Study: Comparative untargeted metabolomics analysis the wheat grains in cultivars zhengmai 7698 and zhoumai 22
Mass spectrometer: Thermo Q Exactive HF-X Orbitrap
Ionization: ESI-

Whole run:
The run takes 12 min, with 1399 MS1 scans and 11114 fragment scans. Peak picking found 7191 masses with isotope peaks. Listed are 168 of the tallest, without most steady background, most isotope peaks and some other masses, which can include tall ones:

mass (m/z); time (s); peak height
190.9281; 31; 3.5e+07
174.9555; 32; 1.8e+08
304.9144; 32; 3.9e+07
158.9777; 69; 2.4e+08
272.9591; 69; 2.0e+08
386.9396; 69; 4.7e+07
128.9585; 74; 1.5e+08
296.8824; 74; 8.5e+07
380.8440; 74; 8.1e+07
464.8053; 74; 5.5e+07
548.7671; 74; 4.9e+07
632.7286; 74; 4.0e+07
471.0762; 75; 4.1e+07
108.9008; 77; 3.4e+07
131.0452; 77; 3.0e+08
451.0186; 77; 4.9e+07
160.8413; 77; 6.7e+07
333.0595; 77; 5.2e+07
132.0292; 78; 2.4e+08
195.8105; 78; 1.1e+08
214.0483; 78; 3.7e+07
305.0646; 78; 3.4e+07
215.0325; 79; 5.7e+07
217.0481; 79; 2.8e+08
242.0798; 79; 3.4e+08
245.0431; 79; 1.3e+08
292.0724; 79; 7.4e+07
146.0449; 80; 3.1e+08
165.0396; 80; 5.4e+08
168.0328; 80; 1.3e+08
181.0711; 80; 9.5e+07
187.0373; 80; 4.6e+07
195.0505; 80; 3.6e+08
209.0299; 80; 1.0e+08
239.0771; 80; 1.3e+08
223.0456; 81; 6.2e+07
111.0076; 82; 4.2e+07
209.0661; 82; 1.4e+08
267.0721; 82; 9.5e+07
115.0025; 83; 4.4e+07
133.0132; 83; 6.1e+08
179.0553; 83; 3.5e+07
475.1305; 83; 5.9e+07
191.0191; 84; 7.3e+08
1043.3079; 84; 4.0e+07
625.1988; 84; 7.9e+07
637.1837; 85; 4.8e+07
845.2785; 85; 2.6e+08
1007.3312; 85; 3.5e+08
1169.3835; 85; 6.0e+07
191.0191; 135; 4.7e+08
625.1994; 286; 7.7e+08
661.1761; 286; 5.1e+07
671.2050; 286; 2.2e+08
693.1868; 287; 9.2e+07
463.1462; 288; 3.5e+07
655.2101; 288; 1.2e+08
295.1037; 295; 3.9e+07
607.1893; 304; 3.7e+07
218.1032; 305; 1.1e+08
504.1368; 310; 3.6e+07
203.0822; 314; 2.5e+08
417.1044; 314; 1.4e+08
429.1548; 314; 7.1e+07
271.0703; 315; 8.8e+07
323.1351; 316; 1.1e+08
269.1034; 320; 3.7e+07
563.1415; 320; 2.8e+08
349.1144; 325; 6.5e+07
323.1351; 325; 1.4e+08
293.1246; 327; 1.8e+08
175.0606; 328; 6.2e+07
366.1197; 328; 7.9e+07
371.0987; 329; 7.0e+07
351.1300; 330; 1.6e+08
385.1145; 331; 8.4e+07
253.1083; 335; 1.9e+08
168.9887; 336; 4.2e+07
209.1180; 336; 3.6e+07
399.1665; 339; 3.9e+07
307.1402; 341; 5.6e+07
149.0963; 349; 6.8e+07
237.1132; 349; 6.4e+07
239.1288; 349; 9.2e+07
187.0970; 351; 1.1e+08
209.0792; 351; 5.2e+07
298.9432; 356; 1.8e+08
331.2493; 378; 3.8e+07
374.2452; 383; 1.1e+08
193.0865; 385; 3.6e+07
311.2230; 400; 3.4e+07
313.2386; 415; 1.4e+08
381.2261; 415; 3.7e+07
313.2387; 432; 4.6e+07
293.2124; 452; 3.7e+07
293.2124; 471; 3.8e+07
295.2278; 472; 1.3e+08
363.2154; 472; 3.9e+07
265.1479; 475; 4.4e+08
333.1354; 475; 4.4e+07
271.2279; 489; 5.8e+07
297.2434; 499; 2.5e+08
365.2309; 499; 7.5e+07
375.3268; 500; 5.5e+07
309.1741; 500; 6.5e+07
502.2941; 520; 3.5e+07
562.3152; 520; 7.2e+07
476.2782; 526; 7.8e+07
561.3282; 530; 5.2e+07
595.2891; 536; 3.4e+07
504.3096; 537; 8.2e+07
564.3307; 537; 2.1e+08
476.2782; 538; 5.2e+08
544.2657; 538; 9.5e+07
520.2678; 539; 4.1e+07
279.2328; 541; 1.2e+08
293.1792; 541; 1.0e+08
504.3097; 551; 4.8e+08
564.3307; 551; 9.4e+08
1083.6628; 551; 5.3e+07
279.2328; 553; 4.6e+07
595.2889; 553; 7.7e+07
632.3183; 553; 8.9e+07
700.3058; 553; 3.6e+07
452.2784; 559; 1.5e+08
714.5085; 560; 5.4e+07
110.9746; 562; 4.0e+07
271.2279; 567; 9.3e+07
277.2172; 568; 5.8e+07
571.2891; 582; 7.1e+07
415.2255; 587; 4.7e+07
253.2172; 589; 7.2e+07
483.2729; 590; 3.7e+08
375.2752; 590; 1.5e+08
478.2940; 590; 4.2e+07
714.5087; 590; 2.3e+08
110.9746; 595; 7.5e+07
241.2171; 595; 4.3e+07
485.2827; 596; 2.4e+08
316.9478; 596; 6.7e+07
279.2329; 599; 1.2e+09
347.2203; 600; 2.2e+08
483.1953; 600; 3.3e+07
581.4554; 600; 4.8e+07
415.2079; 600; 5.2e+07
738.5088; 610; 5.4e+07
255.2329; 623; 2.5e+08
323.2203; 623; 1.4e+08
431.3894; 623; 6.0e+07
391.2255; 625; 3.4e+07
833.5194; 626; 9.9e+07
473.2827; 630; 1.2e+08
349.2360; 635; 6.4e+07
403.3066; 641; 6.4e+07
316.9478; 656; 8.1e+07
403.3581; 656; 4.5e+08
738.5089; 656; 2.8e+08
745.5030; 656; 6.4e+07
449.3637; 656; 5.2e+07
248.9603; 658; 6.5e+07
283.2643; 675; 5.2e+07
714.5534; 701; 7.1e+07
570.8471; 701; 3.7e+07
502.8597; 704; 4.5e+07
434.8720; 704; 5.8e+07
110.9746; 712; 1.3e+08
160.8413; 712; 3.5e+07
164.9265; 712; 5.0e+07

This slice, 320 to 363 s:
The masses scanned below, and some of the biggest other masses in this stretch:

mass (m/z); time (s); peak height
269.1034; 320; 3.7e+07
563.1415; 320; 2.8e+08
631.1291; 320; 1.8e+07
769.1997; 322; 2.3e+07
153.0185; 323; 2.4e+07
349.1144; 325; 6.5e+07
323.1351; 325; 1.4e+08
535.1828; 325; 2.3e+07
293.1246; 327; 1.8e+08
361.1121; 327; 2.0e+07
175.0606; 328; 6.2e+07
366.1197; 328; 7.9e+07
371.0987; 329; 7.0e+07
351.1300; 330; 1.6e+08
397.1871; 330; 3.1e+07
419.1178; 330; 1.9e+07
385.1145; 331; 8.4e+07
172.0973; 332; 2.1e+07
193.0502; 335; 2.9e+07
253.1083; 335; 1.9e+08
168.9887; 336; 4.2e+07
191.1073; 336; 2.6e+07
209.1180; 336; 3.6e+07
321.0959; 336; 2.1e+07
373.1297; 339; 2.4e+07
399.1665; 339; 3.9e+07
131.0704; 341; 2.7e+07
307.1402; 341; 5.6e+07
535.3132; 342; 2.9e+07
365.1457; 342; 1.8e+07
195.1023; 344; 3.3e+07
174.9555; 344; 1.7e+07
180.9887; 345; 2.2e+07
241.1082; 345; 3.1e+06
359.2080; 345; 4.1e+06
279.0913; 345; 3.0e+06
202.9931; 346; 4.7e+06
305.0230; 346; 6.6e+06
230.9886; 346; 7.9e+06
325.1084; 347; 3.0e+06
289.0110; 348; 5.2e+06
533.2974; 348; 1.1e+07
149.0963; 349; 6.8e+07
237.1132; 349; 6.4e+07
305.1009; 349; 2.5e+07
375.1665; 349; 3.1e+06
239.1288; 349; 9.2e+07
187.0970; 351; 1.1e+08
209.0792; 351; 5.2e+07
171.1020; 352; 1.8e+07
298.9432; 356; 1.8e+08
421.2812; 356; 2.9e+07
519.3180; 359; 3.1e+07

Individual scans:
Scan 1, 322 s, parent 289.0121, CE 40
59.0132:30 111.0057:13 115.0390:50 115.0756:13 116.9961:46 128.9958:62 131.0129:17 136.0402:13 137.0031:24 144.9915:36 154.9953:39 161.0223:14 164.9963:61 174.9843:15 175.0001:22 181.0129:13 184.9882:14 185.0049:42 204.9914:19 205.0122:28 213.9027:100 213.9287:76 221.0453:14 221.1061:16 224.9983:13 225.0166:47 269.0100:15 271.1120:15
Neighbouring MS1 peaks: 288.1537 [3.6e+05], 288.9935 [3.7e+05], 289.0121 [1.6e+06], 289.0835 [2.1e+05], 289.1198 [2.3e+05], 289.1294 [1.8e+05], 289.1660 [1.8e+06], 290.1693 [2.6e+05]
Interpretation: Unknown. The spectrum may be mixed.

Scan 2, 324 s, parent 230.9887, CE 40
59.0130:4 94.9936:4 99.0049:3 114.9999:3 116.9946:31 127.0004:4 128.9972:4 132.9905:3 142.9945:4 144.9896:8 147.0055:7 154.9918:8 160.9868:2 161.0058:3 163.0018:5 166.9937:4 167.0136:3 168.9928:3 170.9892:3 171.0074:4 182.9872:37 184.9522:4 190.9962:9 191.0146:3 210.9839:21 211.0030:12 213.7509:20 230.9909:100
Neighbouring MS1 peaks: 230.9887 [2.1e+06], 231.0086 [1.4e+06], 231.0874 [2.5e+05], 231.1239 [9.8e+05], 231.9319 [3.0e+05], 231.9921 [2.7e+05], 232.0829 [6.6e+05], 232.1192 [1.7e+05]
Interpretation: No confident match or formula. The spectrum may be mixed.

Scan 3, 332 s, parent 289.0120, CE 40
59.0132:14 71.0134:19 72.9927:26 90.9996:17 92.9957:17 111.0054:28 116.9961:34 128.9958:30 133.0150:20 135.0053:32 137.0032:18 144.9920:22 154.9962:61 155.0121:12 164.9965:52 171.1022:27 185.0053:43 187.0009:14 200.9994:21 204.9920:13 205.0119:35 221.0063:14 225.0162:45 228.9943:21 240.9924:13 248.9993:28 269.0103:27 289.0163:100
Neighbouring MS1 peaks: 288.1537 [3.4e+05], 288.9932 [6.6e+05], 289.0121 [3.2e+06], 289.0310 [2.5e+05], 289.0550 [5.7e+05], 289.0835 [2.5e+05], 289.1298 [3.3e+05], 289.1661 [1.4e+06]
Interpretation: Unassigned. The spectrum may be mixed.

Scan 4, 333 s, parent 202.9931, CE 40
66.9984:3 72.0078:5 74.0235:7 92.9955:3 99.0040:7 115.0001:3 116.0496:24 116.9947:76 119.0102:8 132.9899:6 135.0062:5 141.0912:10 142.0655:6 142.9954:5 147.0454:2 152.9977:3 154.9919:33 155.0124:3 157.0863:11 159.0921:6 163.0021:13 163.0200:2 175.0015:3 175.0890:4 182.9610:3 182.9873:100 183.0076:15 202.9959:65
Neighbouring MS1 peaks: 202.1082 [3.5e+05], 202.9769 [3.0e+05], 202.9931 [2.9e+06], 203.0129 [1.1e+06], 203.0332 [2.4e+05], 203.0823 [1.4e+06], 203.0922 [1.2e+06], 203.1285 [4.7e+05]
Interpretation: No annotation. The spectrum may be mixed.

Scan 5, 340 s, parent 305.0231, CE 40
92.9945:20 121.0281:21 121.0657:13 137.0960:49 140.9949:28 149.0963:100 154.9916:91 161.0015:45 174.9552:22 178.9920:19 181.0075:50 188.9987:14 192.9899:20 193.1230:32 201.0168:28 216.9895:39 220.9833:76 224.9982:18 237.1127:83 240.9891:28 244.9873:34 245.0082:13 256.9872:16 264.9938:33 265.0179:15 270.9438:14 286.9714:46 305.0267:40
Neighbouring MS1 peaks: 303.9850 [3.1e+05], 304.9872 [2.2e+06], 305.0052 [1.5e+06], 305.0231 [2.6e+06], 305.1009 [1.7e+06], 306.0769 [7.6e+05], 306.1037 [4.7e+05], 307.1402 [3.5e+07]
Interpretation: Unknown. The spectrum may be mixed.

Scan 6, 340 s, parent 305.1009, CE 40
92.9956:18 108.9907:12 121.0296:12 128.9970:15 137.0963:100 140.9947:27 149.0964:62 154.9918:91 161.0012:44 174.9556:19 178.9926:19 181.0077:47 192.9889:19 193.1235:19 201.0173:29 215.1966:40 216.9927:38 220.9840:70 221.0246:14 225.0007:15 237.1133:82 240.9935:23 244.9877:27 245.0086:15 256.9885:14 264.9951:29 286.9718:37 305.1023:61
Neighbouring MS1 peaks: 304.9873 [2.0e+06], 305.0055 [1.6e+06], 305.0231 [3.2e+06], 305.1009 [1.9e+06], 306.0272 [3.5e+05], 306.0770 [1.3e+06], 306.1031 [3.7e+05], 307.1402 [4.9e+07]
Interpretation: Unknown. The spectrum may be mixed.

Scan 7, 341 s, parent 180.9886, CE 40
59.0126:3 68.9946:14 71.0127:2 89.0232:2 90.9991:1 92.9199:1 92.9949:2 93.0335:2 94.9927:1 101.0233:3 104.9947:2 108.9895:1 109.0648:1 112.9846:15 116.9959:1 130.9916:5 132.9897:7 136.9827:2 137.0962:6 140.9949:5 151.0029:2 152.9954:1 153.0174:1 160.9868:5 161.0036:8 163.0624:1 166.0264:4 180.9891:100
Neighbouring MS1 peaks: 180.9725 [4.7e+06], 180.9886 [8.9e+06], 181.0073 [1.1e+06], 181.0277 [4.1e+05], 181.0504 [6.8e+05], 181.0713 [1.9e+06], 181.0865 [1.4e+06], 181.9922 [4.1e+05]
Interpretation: Tentative composition C4F7-. Another ion of the same compound would help confirm this. The spectrum may be mixed.

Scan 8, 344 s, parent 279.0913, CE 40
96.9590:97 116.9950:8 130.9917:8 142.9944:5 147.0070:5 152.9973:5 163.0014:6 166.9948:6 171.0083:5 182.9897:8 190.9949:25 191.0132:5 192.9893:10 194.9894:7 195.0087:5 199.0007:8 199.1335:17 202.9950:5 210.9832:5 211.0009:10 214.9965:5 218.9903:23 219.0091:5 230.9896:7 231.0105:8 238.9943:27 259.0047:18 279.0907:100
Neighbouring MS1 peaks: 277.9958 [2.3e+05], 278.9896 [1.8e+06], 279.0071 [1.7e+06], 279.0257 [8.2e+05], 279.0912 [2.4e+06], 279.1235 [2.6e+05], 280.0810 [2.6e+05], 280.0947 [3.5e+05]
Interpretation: Candidate ion formulas, none certain: C11H19O6S- 0.12. The spectrum may be mixed.

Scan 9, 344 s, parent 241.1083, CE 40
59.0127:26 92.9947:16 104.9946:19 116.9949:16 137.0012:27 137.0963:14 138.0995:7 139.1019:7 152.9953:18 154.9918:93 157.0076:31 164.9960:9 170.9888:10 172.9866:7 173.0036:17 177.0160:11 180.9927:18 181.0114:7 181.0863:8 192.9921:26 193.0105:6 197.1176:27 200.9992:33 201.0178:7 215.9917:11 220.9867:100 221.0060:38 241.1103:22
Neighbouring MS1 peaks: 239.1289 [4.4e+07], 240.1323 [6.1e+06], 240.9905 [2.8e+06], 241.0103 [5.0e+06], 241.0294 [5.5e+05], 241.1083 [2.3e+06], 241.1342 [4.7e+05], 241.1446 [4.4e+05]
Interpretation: Ion formula C12H17O5-; adduct and structure open. Another ion of the same compound would help confirm this. Some main peaks are unassigned, so the spectrum may be mixed. The spectrum may be mixed.

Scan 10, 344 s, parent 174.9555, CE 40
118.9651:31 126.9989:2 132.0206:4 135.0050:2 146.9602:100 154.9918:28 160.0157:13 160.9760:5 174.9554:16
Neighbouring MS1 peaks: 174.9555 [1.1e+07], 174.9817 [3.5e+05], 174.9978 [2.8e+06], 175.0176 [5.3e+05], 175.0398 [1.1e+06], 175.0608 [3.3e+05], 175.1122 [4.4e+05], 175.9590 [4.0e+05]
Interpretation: Reads as inorganic or metal-containing ion.

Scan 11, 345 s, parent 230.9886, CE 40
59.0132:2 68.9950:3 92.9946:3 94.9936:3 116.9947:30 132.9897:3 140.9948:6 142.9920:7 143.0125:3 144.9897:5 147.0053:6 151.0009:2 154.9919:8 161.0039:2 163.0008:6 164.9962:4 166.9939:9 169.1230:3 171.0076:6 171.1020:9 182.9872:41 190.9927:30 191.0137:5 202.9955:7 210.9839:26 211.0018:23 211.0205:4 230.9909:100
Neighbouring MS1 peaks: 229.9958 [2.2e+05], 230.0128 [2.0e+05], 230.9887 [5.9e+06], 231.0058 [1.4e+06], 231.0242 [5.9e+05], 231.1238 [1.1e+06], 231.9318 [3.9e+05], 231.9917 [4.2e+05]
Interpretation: No confident match or formula.

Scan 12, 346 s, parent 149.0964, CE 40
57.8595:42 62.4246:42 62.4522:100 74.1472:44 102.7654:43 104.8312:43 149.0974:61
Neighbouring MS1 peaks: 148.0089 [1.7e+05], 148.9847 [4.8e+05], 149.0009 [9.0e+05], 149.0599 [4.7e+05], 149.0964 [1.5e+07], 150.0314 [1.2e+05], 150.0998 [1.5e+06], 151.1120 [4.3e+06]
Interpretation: Ion formula C10H13O-; adduct and structure open. May be an in-source fragment. Some main peaks are unassigned, so the spectrum may be mixed.

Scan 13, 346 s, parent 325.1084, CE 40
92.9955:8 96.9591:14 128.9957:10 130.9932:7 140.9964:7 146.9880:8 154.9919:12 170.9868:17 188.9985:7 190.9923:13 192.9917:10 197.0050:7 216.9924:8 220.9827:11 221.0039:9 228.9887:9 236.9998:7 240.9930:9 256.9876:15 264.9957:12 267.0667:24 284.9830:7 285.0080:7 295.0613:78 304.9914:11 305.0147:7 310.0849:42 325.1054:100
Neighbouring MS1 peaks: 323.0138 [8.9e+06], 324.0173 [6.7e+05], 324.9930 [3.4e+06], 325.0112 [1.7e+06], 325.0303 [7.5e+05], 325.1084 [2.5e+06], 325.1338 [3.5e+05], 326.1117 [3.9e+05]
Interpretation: Likely formula C19H18O5 ([M-H]-, ion C19H17O5-). The spectrum may be mixed.

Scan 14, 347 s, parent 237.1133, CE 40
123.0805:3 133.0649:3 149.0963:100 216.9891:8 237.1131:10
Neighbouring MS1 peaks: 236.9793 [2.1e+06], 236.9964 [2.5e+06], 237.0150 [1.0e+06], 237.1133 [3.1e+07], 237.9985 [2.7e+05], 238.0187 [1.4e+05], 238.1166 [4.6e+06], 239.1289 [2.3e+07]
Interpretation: Likely formula C13H18O4 ([M-H]-, ion C13H17O4-).
Chance of each structure for C13H18O4 [M-H]-: C=CC=CC1(C)CC(C(=O)CC(C)O)C(=O)O1, p=12%; other, p=88%

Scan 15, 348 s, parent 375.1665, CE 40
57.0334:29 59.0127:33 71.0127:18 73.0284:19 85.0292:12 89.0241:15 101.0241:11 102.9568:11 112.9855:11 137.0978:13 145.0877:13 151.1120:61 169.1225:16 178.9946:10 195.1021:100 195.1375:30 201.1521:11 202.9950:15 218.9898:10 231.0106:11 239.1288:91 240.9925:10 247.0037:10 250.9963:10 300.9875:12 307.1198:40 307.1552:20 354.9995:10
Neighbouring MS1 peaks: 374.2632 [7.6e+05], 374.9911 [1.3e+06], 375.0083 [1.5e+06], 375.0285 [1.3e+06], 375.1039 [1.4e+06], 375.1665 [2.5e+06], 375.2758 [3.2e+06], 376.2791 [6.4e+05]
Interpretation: Ion formula C17H27O9-; adduct and structure open.

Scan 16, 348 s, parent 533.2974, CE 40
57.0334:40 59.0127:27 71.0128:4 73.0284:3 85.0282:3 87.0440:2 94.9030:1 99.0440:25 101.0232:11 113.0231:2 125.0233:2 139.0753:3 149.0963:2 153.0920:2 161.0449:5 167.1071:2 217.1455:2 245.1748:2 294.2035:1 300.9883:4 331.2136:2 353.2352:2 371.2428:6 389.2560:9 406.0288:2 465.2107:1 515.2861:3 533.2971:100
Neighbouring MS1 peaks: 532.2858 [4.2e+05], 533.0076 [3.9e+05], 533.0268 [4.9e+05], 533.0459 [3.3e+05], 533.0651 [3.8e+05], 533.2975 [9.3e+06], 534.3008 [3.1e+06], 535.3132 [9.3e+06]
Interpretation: Precursor loses C6H10O5 to 371.2428. Candidate ion formulas, none certain: C27H41N4O7- 0.29.

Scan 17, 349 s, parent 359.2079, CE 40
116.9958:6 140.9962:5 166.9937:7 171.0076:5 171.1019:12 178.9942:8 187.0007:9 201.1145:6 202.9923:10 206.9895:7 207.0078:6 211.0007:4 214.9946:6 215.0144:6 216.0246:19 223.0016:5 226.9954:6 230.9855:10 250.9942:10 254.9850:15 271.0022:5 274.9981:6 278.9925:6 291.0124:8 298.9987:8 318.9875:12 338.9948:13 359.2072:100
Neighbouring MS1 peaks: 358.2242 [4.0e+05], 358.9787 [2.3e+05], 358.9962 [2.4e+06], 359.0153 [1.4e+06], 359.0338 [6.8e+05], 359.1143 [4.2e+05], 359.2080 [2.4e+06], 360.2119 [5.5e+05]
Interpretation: Unassigned. The spectrum may be mixed.

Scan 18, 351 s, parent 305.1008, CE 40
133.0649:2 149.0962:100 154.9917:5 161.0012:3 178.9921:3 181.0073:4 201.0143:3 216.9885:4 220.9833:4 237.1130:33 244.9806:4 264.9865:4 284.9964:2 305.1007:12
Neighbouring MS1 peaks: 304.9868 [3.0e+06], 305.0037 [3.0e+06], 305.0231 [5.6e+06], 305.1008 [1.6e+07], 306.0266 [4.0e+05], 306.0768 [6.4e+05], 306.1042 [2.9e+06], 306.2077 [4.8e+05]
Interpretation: Elutes with scan 14, and together they fit one molecule, C13H18O4, as [M-H]- there and [M-H+HCOONa]- here. That would make the ion C14H18NaO6-.

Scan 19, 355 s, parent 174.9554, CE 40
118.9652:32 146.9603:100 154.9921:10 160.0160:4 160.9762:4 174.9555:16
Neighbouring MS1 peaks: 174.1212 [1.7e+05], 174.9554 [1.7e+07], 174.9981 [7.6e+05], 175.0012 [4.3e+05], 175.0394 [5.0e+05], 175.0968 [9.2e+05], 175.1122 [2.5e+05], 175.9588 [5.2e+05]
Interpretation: Reads as inorganic or metal-containing ion. This scan alone may not settle the call.

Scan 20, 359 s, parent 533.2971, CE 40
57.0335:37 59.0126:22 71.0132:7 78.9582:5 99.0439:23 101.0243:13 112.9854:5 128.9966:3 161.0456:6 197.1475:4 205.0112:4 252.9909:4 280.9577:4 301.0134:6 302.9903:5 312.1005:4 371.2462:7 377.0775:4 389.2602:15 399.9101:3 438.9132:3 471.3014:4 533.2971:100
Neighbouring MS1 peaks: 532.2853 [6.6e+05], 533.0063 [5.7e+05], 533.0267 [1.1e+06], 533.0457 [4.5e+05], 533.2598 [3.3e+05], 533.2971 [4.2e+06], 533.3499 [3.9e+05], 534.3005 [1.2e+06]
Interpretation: No confident match or formula.

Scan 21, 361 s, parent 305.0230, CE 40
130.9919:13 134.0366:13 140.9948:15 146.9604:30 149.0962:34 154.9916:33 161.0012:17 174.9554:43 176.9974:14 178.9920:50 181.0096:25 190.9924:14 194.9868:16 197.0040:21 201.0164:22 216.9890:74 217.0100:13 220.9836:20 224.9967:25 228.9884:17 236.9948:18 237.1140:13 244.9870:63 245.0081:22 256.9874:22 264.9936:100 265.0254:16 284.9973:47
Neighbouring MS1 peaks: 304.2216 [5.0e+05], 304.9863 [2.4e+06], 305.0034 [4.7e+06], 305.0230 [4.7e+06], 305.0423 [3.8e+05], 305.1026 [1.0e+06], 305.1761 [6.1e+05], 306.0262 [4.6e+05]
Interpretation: Tentative composition C15H10ClO5-. Another ion of the same compound would help confirm this. The spectrum may be mixed.

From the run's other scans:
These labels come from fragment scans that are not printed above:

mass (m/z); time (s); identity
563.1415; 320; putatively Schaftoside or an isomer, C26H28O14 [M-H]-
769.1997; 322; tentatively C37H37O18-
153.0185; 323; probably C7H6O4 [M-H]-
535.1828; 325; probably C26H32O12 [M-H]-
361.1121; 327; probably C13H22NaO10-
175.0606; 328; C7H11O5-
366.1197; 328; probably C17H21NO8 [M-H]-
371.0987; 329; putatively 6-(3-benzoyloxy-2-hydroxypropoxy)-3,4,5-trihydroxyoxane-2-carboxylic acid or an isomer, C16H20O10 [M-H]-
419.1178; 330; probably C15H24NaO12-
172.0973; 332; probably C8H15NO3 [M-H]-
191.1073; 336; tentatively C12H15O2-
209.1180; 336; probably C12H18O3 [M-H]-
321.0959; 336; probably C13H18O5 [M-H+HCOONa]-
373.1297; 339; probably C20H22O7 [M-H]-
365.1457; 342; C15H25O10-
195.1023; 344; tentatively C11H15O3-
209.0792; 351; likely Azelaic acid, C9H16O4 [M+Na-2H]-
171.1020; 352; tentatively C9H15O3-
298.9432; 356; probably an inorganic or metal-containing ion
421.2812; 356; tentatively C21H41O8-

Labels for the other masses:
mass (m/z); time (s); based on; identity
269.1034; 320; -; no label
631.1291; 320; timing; probably [M-H+HCOONa]- of the molecule that gives 563.1415 (putatively Schaftoside or an isomer)
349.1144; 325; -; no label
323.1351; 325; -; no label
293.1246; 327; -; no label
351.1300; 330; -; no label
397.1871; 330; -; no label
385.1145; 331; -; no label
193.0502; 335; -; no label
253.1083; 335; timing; probably [M-H]- of the molecule that gives 321.0959 (C13H18O5)
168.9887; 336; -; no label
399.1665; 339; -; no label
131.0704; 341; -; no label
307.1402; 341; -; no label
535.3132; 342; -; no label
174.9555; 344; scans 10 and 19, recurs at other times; probably an inorganic or metal-containing ion (perhaps background, or a peak's tail)
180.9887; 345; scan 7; tentatively C4F7- (the spectrum may be mixed)
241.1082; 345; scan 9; probably C12H17O5- (the spectrum may be mixed)
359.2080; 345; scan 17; no label
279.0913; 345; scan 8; no label
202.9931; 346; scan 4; no label
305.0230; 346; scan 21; tentatively C15H10ClO5- (the spectrum may be mixed)
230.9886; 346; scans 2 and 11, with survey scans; probably an isotope peak of 228.9898
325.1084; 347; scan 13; probably C19H18O5 [M-H]- (the spectrum may be mixed)
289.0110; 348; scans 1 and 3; no label
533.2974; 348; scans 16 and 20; no label
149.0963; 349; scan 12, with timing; C10H13O-, probably an in-source fragment of the molecule that gives 237.1132 (C13H18O4)
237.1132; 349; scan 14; probably C13H18O4 [M-H]-
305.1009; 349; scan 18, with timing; probably [M-H+HCOONa]- of the molecule that gives 237.1132 (C13H18O4)
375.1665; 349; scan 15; C17H27O9-
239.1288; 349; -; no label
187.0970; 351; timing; probably [M-H]- of the molecule that gives 209.0792 (likely Azelaic acid)
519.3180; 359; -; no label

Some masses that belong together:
- At 320 s, 2 masses probably come from one molecule, putatively Schaftoside or an isomer (C26H28O14): 563.1415 [M-H]- and 631.1291 [M-H+HCOONa]-.
- At 336 s, 2 masses probably come from one molecule, C13H18O5: 321.0959 [M-H+HCOONa]- and 253.1083 [M-H]-.
- At 349 s, 3 masses probably come from one molecule, C13H18O4: 237.1132 [M-H]-, 305.1009 [M-H+HCOONa]- and 149.0963 fragment.
- At 351 s, 2 masses probably come from one molecule, likely Azelaic acid (C9H16O4): 209.0792 [M+Na-2H]- and 187.0970 [M-H]-.